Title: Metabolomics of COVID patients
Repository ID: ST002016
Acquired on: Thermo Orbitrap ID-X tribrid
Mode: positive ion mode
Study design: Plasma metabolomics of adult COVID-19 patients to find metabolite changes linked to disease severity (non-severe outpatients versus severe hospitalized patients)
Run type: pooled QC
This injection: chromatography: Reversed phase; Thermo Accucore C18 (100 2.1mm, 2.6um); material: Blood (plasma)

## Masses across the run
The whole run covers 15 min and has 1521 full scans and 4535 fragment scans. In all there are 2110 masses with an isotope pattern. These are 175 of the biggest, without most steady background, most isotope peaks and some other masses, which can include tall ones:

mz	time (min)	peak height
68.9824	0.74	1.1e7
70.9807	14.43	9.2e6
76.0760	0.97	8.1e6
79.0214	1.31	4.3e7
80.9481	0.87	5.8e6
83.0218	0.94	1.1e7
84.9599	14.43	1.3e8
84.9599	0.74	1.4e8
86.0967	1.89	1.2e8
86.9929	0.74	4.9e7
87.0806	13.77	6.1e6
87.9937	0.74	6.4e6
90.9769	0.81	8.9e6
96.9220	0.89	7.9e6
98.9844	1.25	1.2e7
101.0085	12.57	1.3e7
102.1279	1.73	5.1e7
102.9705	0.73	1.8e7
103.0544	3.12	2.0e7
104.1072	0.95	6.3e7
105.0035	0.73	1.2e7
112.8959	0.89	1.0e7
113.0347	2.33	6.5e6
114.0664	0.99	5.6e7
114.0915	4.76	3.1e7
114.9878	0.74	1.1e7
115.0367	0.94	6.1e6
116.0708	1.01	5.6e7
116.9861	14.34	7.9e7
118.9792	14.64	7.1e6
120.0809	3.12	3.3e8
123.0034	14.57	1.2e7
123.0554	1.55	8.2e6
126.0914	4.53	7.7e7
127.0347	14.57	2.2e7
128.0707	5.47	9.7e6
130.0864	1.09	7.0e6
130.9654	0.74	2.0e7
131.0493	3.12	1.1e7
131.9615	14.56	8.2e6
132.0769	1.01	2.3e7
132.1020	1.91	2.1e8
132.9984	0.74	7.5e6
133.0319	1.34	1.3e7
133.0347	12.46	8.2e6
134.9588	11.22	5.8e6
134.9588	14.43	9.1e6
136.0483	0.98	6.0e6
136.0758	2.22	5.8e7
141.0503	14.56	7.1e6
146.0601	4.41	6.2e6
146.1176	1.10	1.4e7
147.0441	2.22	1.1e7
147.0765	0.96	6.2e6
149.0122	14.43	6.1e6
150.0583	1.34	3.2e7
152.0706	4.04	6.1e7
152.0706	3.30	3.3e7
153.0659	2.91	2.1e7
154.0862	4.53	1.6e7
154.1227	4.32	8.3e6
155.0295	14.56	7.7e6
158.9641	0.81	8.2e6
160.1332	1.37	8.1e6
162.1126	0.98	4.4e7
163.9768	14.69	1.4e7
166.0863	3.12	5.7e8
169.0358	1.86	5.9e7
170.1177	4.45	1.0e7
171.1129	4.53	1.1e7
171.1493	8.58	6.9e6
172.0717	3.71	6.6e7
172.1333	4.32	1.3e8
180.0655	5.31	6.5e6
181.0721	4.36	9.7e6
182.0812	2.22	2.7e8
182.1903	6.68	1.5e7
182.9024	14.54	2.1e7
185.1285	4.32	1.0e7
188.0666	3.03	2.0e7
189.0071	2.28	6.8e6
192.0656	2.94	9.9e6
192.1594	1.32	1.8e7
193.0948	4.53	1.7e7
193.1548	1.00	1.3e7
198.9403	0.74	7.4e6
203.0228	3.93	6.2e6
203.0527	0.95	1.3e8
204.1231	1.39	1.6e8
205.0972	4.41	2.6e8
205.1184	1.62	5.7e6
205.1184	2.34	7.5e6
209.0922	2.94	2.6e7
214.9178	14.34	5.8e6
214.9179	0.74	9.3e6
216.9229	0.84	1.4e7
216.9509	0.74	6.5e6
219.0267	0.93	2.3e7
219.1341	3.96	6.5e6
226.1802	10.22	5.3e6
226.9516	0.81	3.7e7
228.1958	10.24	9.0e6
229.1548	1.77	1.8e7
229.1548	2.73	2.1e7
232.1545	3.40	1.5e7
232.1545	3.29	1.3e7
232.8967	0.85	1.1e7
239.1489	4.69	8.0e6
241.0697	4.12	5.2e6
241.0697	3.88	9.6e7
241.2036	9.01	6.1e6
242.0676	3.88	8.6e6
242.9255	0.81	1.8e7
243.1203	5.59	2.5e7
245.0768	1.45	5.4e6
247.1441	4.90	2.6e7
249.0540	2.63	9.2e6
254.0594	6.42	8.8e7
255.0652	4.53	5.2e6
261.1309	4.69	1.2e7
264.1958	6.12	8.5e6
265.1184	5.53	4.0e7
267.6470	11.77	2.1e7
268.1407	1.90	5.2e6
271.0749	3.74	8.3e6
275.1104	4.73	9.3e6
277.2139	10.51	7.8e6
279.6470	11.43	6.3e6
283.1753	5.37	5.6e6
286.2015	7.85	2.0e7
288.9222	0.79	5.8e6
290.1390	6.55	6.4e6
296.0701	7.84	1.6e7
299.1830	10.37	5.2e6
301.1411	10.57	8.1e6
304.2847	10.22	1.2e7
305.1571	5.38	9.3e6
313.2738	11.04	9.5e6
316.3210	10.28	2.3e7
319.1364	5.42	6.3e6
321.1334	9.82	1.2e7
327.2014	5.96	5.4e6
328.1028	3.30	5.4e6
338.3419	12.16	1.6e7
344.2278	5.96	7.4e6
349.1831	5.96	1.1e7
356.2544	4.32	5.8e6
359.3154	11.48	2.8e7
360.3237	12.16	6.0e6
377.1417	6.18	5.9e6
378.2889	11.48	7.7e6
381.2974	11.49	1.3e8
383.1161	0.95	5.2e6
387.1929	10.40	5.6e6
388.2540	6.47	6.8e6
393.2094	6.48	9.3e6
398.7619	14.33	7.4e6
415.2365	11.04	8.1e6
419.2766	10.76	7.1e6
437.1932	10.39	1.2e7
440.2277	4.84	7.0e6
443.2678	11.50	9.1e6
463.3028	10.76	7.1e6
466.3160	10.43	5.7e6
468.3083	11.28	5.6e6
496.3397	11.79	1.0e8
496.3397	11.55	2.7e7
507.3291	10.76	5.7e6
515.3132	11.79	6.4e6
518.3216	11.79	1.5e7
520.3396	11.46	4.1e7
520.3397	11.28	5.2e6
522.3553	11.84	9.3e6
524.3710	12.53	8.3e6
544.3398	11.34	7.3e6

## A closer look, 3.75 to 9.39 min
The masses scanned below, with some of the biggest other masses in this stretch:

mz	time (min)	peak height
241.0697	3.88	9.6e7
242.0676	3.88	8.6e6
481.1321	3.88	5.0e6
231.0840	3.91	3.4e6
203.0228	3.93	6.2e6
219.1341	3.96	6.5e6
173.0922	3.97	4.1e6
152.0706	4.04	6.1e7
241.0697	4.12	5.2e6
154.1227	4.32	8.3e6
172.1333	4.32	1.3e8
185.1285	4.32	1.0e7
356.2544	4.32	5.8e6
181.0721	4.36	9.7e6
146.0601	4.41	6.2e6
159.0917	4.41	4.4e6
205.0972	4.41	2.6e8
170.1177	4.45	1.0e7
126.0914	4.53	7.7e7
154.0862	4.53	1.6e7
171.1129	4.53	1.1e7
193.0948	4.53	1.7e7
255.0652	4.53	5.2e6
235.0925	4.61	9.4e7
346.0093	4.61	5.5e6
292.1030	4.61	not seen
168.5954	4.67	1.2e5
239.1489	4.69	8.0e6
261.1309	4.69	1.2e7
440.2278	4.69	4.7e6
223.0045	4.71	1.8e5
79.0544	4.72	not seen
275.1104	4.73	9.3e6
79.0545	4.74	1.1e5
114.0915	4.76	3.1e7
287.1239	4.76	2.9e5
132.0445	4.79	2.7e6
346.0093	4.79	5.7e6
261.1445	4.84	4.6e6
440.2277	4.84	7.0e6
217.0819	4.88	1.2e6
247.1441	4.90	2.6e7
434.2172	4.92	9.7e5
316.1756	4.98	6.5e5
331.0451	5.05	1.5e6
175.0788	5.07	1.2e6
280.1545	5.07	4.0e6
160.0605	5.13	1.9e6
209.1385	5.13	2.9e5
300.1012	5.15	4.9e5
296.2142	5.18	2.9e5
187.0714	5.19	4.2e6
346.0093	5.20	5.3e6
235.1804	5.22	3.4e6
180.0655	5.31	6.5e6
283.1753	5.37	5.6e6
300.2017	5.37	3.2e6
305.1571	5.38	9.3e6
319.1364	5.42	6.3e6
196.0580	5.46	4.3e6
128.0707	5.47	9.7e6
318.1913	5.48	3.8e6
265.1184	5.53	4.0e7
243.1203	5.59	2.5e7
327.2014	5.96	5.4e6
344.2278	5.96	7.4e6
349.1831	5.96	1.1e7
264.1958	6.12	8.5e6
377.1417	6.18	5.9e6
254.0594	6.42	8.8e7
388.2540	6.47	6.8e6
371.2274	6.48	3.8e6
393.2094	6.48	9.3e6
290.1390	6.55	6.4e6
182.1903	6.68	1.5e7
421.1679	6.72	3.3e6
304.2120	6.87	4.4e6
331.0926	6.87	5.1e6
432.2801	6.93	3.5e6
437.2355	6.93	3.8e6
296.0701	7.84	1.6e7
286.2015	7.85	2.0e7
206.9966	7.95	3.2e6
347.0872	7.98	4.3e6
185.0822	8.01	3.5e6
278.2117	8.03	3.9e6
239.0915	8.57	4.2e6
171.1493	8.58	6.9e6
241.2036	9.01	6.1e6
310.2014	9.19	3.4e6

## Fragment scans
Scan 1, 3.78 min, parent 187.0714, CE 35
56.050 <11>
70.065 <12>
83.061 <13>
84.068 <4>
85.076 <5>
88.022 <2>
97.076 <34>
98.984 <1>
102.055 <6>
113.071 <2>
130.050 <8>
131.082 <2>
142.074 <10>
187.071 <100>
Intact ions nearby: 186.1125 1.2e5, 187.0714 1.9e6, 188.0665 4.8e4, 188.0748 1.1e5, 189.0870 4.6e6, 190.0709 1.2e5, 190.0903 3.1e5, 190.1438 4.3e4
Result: Ion formula C7H11N2O4+; adduct and structure open. Class: Carboxylic acids and derivatives.
Annotated peaks:
  187.071 C7H11N2O4+ (precursor)
  131.082 C5H11N2O2+ loss of C2O2
  130.050 C5H8NO3+ loss of C2H3NO
  113.071 C5H9N2O+ loss of C2H2O3
  102.055 C4H8NO2+ loss of C3H3NO2
  97.076 C5H9N2+ loss of C2H2O4
  85.076 C4H9N2+
  83.061 C4H7N2+
  70.065 C4H8N+
  56.050 C3H6N+

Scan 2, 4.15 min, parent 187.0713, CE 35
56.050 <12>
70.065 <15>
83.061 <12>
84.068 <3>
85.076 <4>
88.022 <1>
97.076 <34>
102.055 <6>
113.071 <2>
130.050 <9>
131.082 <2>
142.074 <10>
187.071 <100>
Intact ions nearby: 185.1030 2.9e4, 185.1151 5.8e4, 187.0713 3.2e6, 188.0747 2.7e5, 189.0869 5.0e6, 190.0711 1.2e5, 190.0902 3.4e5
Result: Ion formula C7H11N2O4+; adduct and structure open. Class: Carboxylic acids and derivatives.
Annotated peaks:
  187.071 C7H11N2O4+ (precursor)
  131.082 C5H11N2O2+ loss of C2O2
  130.050 C5H8NO3+ loss of C2H3NO
  113.071 C5H9N2O+ loss of C2H2O3
  102.055 C4H8NO2+ loss of C3H3NO2
  97.076 C5H9N2+ loss of C2H2O4
  85.076 C4H9N2+
  83.061 C4H7N2+
  70.065 C4H8N+
  56.050 C3H6N+

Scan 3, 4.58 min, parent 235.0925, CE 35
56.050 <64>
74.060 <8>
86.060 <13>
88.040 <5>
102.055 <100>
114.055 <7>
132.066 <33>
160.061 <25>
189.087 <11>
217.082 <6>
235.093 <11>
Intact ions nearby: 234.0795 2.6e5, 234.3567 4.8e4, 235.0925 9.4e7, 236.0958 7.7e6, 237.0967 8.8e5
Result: [M+H]+ of C8H14N2O6, probably Ethylenediaminetriacetic acid, O=C(O)CNCCN(CC(=O)O)CC(=O)O. Class: Carboxylic acids and derivatives.
Annotated peaks:
  235.093 C8H15N2O6+ (precursor)
  217.082 C8H13N2O5+ loss of H2O
  189.087 C7H13N2O4+ loss of CH2O2
  160.061 C6H10NO4+ loss of C2H5NO2
  132.066 C5H10NO3+
  114.055 C5H8NO2+
  102.055 C4H8NO2+
  88.040 C3H6NO2+
  86.060 C4H8NO+
  74.060 C3H8NO+
  56.050 C3H6N+
Chance of each structure for C8H14N2O6 [M+H]+:
  Ethylenediaminetriacetic acid, O=C(O)CNCCN(CC(=O)O)CC(=O)O: 71%
  other: 29%

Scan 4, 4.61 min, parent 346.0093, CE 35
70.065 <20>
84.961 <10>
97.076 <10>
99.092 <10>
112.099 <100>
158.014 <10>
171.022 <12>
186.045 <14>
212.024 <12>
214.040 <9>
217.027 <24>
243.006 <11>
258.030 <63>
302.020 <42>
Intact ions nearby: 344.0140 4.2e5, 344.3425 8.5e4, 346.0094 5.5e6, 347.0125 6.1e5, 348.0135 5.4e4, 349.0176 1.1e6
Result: Reads as iron adduct ion (FeC10H14N2O8+). A better scan would help confirm this.

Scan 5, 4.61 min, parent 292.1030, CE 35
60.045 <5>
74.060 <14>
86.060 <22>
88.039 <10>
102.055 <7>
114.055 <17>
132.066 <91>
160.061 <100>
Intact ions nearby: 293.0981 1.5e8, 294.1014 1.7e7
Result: Ion formula C11H18NO8+; adduct and structure open.
Annotated peaks:
  160.061 C6H10NO4+
  132.066 C5H10NO3+
  114.055 C5H8NO2+
  102.055 C4H8NO2+
  88.039 C3H6NO2+
  86.060 C4H8NO+
  74.060 C3H8NO+
  60.045 C2H6NO+

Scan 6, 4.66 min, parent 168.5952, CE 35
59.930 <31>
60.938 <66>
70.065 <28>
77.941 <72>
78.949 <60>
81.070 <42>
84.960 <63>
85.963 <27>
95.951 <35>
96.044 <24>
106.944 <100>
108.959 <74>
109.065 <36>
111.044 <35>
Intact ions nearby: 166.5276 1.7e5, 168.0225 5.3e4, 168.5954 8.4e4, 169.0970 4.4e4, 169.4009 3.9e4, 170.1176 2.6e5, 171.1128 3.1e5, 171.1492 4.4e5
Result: No confident formula. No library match. The spectrum may be mixed.

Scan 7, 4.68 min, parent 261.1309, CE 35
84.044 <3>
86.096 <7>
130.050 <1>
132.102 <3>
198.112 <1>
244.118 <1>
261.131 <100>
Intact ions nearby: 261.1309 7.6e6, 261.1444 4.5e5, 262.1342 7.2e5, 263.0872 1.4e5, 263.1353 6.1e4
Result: By mass alone: 132.102 C6H14NO2+, 86.096 C5H12N+, 84.044 C4H6NO+. No confident formula. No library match.

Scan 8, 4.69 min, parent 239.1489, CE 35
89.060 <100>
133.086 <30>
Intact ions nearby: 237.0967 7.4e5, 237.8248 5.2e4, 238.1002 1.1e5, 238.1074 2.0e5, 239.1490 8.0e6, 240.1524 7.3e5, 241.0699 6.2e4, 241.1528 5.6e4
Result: Ion formula C10H23O6+; adduct and structure open. Class: Organooxygen compounds.
Annotated peaks:
  133.086 C6H13O3+
  89.060 C4H9O2+

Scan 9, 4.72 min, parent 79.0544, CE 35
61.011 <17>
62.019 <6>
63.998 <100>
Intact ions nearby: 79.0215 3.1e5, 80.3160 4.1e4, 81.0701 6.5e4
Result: Tentative composition C6H7+. Possibly formed in the source. Some main peaks are unassigned, so the spectrum may be mixed.

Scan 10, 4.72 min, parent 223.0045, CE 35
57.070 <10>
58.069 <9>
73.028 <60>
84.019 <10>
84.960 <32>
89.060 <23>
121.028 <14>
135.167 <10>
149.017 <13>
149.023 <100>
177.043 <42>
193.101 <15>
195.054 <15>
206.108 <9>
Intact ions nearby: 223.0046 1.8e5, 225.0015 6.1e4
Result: No confident formula. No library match.

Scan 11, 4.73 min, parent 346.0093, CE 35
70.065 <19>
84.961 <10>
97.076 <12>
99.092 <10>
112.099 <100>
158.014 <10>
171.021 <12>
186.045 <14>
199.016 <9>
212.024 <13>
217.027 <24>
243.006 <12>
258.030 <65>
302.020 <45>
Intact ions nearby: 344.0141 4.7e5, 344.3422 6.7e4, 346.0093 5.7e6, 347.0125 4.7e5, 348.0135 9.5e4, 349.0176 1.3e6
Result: Precursor loses CO2 to 302.020. By mass alone: 99.092 C5H11N2+, 97.076 C5H9N2+, 70.065 C4H8N+. No confident formula. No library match.

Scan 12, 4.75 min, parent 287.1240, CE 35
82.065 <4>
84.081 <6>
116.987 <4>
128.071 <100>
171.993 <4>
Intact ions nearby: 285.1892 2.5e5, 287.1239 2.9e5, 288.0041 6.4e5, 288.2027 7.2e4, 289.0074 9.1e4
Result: Likely formula C12H18N2O6 ([M+H]+, ion C12H19N2O6+). Class: Carboxylic acids and derivatives.
Annotated peaks:
  128.071 C6H10NO2+
  84.081 C5H10N+
  82.065 C5H8N+
Chance of each structure for C12H18N2O6 [M+H]+:
  COC(=O)N1CCCC1C(=O)N1CCOC(C(=O)O)C1 (in silico): 12%
  other: 88%

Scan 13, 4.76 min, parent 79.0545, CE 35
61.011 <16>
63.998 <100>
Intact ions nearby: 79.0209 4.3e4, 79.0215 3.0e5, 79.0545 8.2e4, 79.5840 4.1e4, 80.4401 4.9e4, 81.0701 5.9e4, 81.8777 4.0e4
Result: Ion formula C6H7+; adduct and structure open. Possibly formed in the source. Some main peaks are unassigned, so the spectrum may be mixed. The spectrum may be mixed.

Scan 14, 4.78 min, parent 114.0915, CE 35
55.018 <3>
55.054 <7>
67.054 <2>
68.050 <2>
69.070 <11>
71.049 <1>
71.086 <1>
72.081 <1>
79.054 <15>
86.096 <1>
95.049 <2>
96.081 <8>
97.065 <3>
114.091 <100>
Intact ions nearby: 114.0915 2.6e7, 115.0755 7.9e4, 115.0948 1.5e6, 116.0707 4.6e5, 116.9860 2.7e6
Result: Ion formula C6H12NO+; adduct and structure open.
Annotated peaks:
  114.091 C6H12NO+ (precursor)
  97.065 C6H9O+ loss of NH3
  96.081 C6H10N+ loss of H2O
  86.096 C5H12N+ loss of CO
  79.054 C6H7+ loss of H2O + NH3
  72.081 C4H10N+ loss of C2H2O
  71.086 C5H11+ loss of HNCO
  71.049 C4H7O+ loss of C2H5N
  69.070 C5H9+ loss of CH3NO
  68.050 C4H6N+ loss of C2H6O
  67.054 C5H7+ loss of CH5NO
  55.054 C4H7+ loss of C2H5NO
  55.018 C3H3O+ loss of C3H9N

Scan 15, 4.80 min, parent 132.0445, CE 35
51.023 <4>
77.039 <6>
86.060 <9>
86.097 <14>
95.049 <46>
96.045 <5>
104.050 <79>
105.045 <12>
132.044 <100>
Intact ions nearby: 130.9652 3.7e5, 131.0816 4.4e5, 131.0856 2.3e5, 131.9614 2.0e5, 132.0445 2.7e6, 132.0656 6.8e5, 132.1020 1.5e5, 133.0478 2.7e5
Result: Tentative composition C8H6NO+. This spectrum alone may not be enough to confirm it.

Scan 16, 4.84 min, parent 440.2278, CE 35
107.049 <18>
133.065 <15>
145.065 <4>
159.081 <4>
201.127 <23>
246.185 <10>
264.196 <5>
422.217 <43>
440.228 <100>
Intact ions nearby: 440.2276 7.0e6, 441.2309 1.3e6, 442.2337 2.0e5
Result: Likely formula C22H33NO8 ([M+H]+, ion C22H34NO8+). Class: Organooxygen compounds.
Annotated peaks:
  440.228 C22H34NO8+ (precursor)
  422.217 C22H32NO7+ loss of H2O
  264.196 C16H26NO2+
  246.185 C16H24NO+
  201.127 C14H17O+
  159.081 C11H11O+
  145.065 C10H9O+
  133.065 C9H9O+
  107.049 C7H7O+
Chance of each structure for C22H33NO8 [M+H]+:
  CN(C)CC(c1ccc(OC2OC(C(=O)O)C(O)C(O)C2O)cc1)C1(O)CCCCC1: 47%
  CN(C)CC(c1ccc(O)cc1)C1(OC2OC(C(=O)O)C(O)C(O)C2O)CCCCC1 (in silico): 8%
  other: 45%

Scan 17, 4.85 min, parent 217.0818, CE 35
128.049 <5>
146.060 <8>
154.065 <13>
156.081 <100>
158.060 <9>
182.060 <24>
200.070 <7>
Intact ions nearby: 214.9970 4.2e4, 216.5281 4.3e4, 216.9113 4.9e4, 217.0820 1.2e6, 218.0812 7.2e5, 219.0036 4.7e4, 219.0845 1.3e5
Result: Ion formula C8H13N2O5+; adduct and structure open. A better scan would help confirm this. Some main peaks are unassigned, so the spectrum may be mixed.

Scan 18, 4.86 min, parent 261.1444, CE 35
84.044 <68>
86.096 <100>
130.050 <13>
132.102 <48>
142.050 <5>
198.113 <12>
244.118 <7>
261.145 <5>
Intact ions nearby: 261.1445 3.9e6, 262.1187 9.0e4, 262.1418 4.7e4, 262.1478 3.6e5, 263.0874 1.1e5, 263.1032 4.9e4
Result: Putatively gamma-Glutamylleucine (C11H20N2O5, [M+H]+): CC(C)CC(N=C(O)CCC(N)C(=O)O)C(=O)O No standard was run, so an isomer is possible. Belongs to Organic acids and derivatives / Carboxylic acids and derivatives.
Annotated peaks:
  261.145 C11H21N2O5+ (precursor)
  244.118 C11H18NO5+ loss of NH3
  198.113 C10H16NO3+ loss of CH5NO2
  142.050 C6H8NO3+
  132.102 C6H14NO2+
  130.050 C5H8NO3+
  86.096 C5H12N+
  84.044 C4H6NO+

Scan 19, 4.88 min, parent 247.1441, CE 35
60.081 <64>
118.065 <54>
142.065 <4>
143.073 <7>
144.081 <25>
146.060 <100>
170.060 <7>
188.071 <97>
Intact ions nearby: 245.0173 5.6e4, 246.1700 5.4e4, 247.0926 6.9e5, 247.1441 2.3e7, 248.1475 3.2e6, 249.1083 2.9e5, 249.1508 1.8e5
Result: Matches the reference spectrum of Hypaphorine. Formula C14H18N2O2, ion [M+H]+, structure C[N+](C)(C)C(Cc1c[nH]c2ccccc12)C(=O)[O-]. Compound class: Organic acids and derivatives > Carboxylic acids and derivatives.
Annotated peaks:
  188.071 C11H10NO2+ loss of C3H9N
  170.060 C11H8NO+
  146.060 C9H8NO+
  144.081 C10H10N+
  142.065 C10H8N+
  118.065 C8H8N+
  60.081 C3H10N+ protonated trimethylamine

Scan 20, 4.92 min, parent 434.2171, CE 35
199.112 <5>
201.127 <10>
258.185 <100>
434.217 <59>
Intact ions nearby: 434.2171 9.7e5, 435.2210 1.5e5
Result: Tentatively dextrorphan O-glucuronide, CN1CCC23CCCCC2C1Cc1ccc(OC2OC(C(=O)O)C(O)C(O)C2O)cc13 or a related isomer (C23H31NO7, [M+H]+). Class: Morphinans.
Annotated peaks:
  434.217 C23H32NO7+ (precursor)
  258.185 C17H24NO+
  201.127 C14H17O+
  199.112 C14H15O+

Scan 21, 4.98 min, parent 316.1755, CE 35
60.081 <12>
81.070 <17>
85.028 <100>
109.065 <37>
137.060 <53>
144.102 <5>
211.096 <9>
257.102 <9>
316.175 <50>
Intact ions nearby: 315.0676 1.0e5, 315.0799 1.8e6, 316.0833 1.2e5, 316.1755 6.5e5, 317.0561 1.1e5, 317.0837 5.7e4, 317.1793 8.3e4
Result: CAR 8:2;O2, C15H25NO6, [M+H]+; acylcarnitine by its class-specific fragments.
Annotated peaks:
  316.175 C15H26NO6+ (precursor)
  257.102 C12H17O6+ loss of C3H9N
  211.096 C11H15O4+
  144.102 C7H14NO2+
  137.060 C8H9O2+
  109.065 C7H9O+
  85.028 C4H5O2+
  81.070 C6H9+
  60.081 C3H10N+

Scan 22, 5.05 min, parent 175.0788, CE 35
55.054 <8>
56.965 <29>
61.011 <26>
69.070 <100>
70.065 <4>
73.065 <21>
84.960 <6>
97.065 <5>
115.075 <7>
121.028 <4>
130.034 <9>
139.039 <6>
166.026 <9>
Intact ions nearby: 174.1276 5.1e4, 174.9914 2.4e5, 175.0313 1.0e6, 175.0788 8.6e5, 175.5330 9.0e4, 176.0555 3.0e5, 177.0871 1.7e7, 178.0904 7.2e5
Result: Ion formula C8H15O2S+; adduct and structure open. This ion alone may not settle the call.
Annotated peaks:
  115.075 C6H11O2+ loss of C2H4S
  97.065 C6H9O+ loss of C2H6OS
  73.065 C4H9O+
  69.070 C5H9+
  61.011 C2H5S+
  55.054 C4H7+

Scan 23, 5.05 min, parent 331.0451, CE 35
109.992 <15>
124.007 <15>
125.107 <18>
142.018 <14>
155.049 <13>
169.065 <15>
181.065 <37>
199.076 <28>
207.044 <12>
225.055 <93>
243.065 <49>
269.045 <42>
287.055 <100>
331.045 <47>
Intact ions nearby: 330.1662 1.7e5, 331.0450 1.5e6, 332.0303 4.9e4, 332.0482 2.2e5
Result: Reads as calcium adduct ion (CaC10H15N2O8+).

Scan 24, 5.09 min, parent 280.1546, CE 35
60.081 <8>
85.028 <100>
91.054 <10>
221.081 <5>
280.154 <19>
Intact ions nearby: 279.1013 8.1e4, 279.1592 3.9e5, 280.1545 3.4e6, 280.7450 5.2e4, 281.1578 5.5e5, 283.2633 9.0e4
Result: [M]+ of Phenylacetyl-carnitine (C15H22NO4); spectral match. C[N+](C)(C)CC(CC(=O)O)OC(=O)Cc1ccccc1.
Annotated peaks:
  280.154 C15H22NO4+ (precursor)
  221.081 C12H13O4+ loss of C3H9N
  91.054 C7H7+ benzyl/tropylium
  85.028 C4H5O2+ acylcarnitine marker
  60.081 C3H10N+ protonated trimethylamine

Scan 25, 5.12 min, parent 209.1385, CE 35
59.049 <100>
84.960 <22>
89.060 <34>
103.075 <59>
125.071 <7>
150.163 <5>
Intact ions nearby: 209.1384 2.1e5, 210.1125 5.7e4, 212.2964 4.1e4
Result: [M+H]+ of C9H20O5, probably COCCOCCOCCOCCO. Class: Organooxygen compounds.
Annotated peaks:
  103.075 C5H11O2+
  89.060 C4H9O2+
  59.049 C3H7O+
Chance of each structure for C9H20O5 [M+H]+:
  COCCOCCOCCOCCO: 81%
  other: 19%

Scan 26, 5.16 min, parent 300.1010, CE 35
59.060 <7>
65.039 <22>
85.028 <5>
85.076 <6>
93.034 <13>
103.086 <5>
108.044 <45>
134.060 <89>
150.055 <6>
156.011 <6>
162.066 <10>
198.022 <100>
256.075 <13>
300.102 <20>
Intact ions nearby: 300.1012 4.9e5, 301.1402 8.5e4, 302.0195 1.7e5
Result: Likely formula C12H17N3O4S ([M+H]+, ion C12H18N3O4S+). Class: Benzene and substituted derivatives.
Annotated peaks:
  300.102 C12H18N3O4S+ (precursor)
  256.075 C10H14N3O3S+ loss of C2H4O
  198.022 C8H8NO3S+
  162.066 C8H8N3O+
  156.011 C6H6NO2S+
  150.055 C8H8NO2+
  134.060 C8H8NO+
  108.044 C6H6NO+
  103.086 C4H11N2O+
  93.034 C6H5O+
  85.076 C4H9N2+
  85.028 C4H5O2+
  65.039 C5H5+
  59.060 C2H7N2+

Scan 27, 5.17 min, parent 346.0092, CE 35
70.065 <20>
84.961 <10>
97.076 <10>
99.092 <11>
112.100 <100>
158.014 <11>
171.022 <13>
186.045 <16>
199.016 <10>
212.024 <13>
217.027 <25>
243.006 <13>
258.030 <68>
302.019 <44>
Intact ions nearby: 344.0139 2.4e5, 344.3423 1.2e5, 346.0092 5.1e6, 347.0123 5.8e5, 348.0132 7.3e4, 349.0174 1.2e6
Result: Precursor loses CO2 to 302.019. By mass alone: 99.092 C5H11N2+, 97.076 C5H9N2+, 70.065 C4H8N+. No confident formula. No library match.

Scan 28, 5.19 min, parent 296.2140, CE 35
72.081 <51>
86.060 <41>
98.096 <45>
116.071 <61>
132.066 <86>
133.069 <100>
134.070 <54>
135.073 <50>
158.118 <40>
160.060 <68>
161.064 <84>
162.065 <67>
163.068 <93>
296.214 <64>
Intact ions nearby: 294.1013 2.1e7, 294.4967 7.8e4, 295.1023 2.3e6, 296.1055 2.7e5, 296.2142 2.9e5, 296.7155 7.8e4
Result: By mass alone: 98.096 C6H12N+, 86.060 C4H8NO+, 72.081 C4H10N+. No confident formula. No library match. The spectrum may be mixed.

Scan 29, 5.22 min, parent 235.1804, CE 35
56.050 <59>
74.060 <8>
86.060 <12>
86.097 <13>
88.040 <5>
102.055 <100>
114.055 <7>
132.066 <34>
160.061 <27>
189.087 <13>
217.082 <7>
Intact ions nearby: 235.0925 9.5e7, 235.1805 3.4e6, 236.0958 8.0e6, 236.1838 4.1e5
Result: Tentative composition C14H23N2O+. This spectrum alone may not be enough to confirm it. Some main peaks are unassigned, so the spectrum may be mixed. The spectrum may be mixed.

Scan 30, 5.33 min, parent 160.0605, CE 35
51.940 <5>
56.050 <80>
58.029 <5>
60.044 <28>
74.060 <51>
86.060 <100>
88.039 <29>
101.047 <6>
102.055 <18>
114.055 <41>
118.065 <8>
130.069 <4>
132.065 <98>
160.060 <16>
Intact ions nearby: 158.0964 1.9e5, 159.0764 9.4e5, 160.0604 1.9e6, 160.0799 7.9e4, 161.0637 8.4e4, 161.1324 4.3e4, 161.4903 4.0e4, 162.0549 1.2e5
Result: Ion formula C6H10NO4+; adduct and structure open. Class: Carboxylic acids and derivatives. Possibly formed in the source.
Annotated peaks:
  160.060 C6H10NO4+ (precursor)
  132.065 C5H10NO3+ loss of CO
  114.055 C5H8NO2+ loss of CH2O2
  102.055 C4H8NO2+ loss of C2H2O2
  88.039 C3H6NO2+ loss of C3H4O2
  86.060 C4H8NO+ loss of C2H2O3
  74.060 C3H8NO+ loss of C3H2O3
  60.044 C2H6NO+
  58.029 C2H4NO+
  56.050 C3H6N+

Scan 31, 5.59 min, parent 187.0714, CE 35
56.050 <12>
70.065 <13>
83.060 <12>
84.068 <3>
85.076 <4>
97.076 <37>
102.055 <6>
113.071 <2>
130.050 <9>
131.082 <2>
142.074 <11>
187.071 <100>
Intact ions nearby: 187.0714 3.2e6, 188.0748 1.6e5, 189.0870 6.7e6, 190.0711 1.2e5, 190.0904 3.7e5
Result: Ion formula C7H11N2O4+; adduct and structure open. Class: Carboxylic acids and derivatives.
Annotated peaks:
  187.071 C7H11N2O4+ (precursor)
  131.082 C5H11N2O2+ loss of C2O2
  130.050 C5H8NO3+ loss of C2H3NO
  113.071 C5H9N2O+ loss of C2H2O3
  102.055 C4H8NO2+ loss of C3H3NO2
  97.076 C5H9N2+ loss of C2H2O4
  85.076 C4H9N2+
  83.060 C4H7N2+
  70.065 C4H8N+
  56.050 C3H6N+

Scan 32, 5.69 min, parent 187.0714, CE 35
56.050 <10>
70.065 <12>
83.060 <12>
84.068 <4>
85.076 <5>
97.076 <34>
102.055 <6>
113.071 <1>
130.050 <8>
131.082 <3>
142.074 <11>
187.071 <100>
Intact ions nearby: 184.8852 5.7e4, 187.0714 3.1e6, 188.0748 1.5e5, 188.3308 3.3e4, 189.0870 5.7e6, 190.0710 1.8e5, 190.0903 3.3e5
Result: Ion formula C7H11N2O4+; adduct and structure open. Class: Carboxylic acids and derivatives.
Annotated peaks:
  187.071 C7H11N2O4+ (precursor)
  131.082 C5H11N2O2+ loss of C2O2
  130.050 C5H8NO3+ loss of C2H3NO
  113.071 C5H9N2O+ loss of C2H2O3
  102.055 C4H8NO2+ loss of C3H3NO2
  97.076 C5H9N2+ loss of C2H2O4
  85.076 C4H9N2+
  83.060 C4H7N2+
  70.065 C4H8N+
  56.050 C3H6N+

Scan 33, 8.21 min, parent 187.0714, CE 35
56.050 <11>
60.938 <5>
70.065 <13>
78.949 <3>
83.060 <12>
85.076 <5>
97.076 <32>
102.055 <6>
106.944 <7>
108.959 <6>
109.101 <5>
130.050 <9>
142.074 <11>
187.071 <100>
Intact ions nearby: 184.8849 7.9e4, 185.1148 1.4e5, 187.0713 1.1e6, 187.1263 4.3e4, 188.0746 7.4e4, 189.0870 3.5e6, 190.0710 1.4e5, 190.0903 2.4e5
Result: Ion formula C7H11N2O4+; adduct and structure open. Class: Carboxylic acids and derivatives.
Annotated peaks:
  187.071 C7H11N2O4+ (precursor)
  130.050 C5H8NO3+ loss of C2H3NO
  102.055 C4H8NO2+ loss of C3H3NO2
  97.076 C5H9N2+ loss of C2H2O4
  85.076 C4H9N2+
  83.060 C4H7N2+
  70.065 C4H8N+
  56.050 C3H6N+

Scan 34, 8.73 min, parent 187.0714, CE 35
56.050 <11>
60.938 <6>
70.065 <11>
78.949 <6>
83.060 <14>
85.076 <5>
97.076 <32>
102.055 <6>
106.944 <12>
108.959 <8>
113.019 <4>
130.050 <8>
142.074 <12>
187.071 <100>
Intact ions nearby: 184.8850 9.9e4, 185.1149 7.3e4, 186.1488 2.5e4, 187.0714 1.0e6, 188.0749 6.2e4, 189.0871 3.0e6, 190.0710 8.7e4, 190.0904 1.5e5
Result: Ion formula C7H11N2O4+; adduct and structure open. Class: Carboxylic acids and derivatives. A better scan would help confirm this.
Annotated peaks:
  187.071 C7H11N2O4+ (precursor)
  130.050 C5H8NO3+ loss of C2H3NO
  102.055 C4H8NO2+ loss of C3H3NO2
  97.076 C5H9N2+ loss of C2H2O4
  85.076 C4H9N2+
  83.060 C4H7N2+
  70.065 C4H8N+
  56.050 C3H6N+

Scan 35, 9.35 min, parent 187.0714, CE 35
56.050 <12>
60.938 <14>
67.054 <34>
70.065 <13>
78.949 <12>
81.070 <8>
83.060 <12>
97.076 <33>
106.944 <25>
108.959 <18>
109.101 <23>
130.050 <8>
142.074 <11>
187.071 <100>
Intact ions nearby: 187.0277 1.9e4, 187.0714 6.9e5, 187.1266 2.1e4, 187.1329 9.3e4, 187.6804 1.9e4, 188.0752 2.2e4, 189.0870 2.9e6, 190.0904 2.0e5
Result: Ion formula C7H11N2O4+; adduct and structure open. This ion alone may not settle the call.
Annotated peaks:
  187.071 C7H11N2O4+ (precursor)
  130.050 C5H8NO3+ loss of C2H3NO
  97.076 C5H9N2+ loss of C2H2O4
  83.060 C4H7N2+
  81.070 C6H9+
  70.065 C4H8N+
  67.054 C5H7+
  56.050 C3H6N+

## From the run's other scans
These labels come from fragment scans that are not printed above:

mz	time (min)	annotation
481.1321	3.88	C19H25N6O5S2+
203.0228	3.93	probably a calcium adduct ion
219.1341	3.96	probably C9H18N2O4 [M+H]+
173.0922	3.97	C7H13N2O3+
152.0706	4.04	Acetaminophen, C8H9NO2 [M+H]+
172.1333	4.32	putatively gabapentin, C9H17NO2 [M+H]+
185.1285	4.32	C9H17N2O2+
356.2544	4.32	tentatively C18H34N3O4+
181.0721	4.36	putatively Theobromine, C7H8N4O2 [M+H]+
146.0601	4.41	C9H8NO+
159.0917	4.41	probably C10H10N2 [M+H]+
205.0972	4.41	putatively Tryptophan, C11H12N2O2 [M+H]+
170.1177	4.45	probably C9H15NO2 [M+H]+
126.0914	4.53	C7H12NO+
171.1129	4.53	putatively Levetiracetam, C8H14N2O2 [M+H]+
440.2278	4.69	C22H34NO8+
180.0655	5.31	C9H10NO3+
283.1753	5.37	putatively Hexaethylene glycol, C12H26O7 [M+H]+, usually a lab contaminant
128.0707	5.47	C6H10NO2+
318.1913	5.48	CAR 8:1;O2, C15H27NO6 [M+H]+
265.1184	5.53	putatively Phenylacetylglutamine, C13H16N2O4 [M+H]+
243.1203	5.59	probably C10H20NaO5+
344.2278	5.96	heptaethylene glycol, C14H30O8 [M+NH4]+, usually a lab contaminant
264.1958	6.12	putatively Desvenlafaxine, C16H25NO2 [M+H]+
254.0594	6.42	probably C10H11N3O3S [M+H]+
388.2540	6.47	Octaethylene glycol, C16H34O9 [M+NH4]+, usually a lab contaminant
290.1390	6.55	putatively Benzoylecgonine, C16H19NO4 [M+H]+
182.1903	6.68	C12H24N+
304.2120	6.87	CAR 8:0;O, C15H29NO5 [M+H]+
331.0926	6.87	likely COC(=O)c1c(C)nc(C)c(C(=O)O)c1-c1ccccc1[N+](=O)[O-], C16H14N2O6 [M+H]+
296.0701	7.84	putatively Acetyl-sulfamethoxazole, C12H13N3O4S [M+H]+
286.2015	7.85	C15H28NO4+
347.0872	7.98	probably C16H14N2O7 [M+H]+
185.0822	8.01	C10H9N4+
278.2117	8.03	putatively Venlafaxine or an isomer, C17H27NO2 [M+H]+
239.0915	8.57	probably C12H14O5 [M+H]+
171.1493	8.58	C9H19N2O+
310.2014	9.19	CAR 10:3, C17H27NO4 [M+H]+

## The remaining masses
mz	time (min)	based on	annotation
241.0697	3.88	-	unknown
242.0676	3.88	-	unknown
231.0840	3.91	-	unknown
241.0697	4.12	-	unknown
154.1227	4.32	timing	probably [M+H-H2O]+ of the molecule that gives 172.1333 (putatively gabapentin)
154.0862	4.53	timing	probably [M+H-NH3]+ of the molecule that gives 171.1129 (putatively Levetiracetam)
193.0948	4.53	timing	probably [M+Na]+ of the molecule that gives 171.1129 (putatively Levetiracetam)
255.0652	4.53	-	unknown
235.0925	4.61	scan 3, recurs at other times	likely Ethylenediaminetriacetic acid, C8H14N2O6 [M+H]+ (perhaps background, or a peak's tail)
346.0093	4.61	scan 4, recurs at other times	probably an iron adduct ion (perhaps background, or a peak's tail)
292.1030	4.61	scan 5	C11H18NO8+ (not in the survey scan, so doubtful)
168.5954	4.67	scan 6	unknown
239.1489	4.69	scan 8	C10H23O6+
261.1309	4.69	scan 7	unknown
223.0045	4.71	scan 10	unknown
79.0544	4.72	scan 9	tentatively C6H7+ (the spectrum may be mixed) (not in the survey scan, so doubtful)
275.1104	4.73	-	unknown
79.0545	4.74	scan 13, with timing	C6H7+, probably an in-source fragment of the molecule that gives 114.0915 (C6H12NO+)
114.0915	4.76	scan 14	C6H12NO+
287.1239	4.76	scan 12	probably C12H18N2O6 [M+H]+
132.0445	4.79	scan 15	tentatively C8H6NO+
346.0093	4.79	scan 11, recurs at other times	unknown (perhaps background, or a peak's tail)
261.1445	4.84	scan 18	putatively gamma-Glutamylleucine or an isomer, C11H20N2O5 [M+H]+
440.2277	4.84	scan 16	probably C22H33NO8 [M+H]+
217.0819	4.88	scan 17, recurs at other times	probably C8H13N2O5+ (the spectrum may be mixed) (perhaps background, or a peak's tail)
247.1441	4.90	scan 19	putatively Hypaphorine, C14H18N2O2 [M+H]+
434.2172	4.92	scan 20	tentatively dextrorphan O-glucuronide or an isomer, C23H31NO7 [M+H]+
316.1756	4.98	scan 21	CAR 8:2;O2, C15H25NO6 [M+H]+
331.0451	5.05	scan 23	probably a calcium adduct ion
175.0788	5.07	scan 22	probably C8H15O2S+
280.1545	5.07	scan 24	putatively Phenylacetyl-carnitine, C15H22NO4 [M]+
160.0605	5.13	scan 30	C6H10NO4+
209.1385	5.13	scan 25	likely COCCOCCOCCOCCO, C9H20O5 [M+H]+, usually a lab contaminant
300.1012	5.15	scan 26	probably C12H17N3O4S [M+H]+
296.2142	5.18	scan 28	unknown
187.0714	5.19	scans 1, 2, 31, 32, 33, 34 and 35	C7H11N2O4+
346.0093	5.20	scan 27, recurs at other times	unknown (perhaps background, or a peak's tail)
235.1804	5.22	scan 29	tentatively C14H23N2O+ (the spectrum may be mixed)
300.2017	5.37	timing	probably [M+NH4]+ of the molecule that gives 283.1753 (putatively Hexaethylene glycol), usually a lab contaminant
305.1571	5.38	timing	probably [M+Na]+ of the molecule that gives 283.1753 (putatively Hexaethylene glycol), usually a lab contaminant
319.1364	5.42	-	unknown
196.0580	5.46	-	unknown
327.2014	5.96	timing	probably [M+H]+ of the molecule that gives 344.2278 (heptaethylene glycol), usually a lab contaminant
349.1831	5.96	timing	probably [M+Na]+ of the molecule that gives 344.2278 (heptaethylene glycol), usually a lab contaminant
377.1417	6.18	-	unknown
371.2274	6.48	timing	probably [M+H]+ of the molecule that gives 388.2540 (Octaethylene glycol), usually a lab contaminant
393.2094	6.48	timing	probably [M+Na]+ of the molecule that gives 388.2540 (Octaethylene glycol), usually a lab contaminant
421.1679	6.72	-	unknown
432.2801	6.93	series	probably an ethoxylated polymer, one of a series 44.026 Da apart in neutral mass
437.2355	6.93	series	probably an ethoxylated polymer, one of a series 44.026 Da apart in neutral mass
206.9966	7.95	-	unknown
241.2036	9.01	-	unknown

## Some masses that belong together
- At 4.32 min, 2 masses probably come from one molecule, putatively gabapentin (C9H17NO2): 172.1333 [M+H]+ and 154.1227 [M+H-H2O]+.
- At 4.53 min, 3 masses probably come from one molecule, putatively Levetiracetam (C8H14N2O2): 171.1129 [M+H]+, 193.0948 [M+Na]+ and 154.0862 [M+H-NH3]+.
- At 5.37 min, 3 masses probably come from one molecule, putatively Hexaethylene glycol (C12H26O7), usually a lab contaminant: 283.1753 [M+H]+, 305.1571 [M+Na]+ and 300.2017 [M+NH4]+.
- At 5.96 min, 3 masses probably come from one molecule, heptaethylene glycol (C14H30O8), usually a lab contaminant: 344.2278 [M+NH4]+, 327.2014 [M+H]+ and 349.1831 [M+Na]+.
- At 6.47 min, 3 masses probably come from one molecule, Octaethylene glycol (C16H34O9), usually a lab contaminant: 388.2540 [M+NH4]+, 371.2274 [M+H]+ and 393.2094 [M+Na]+.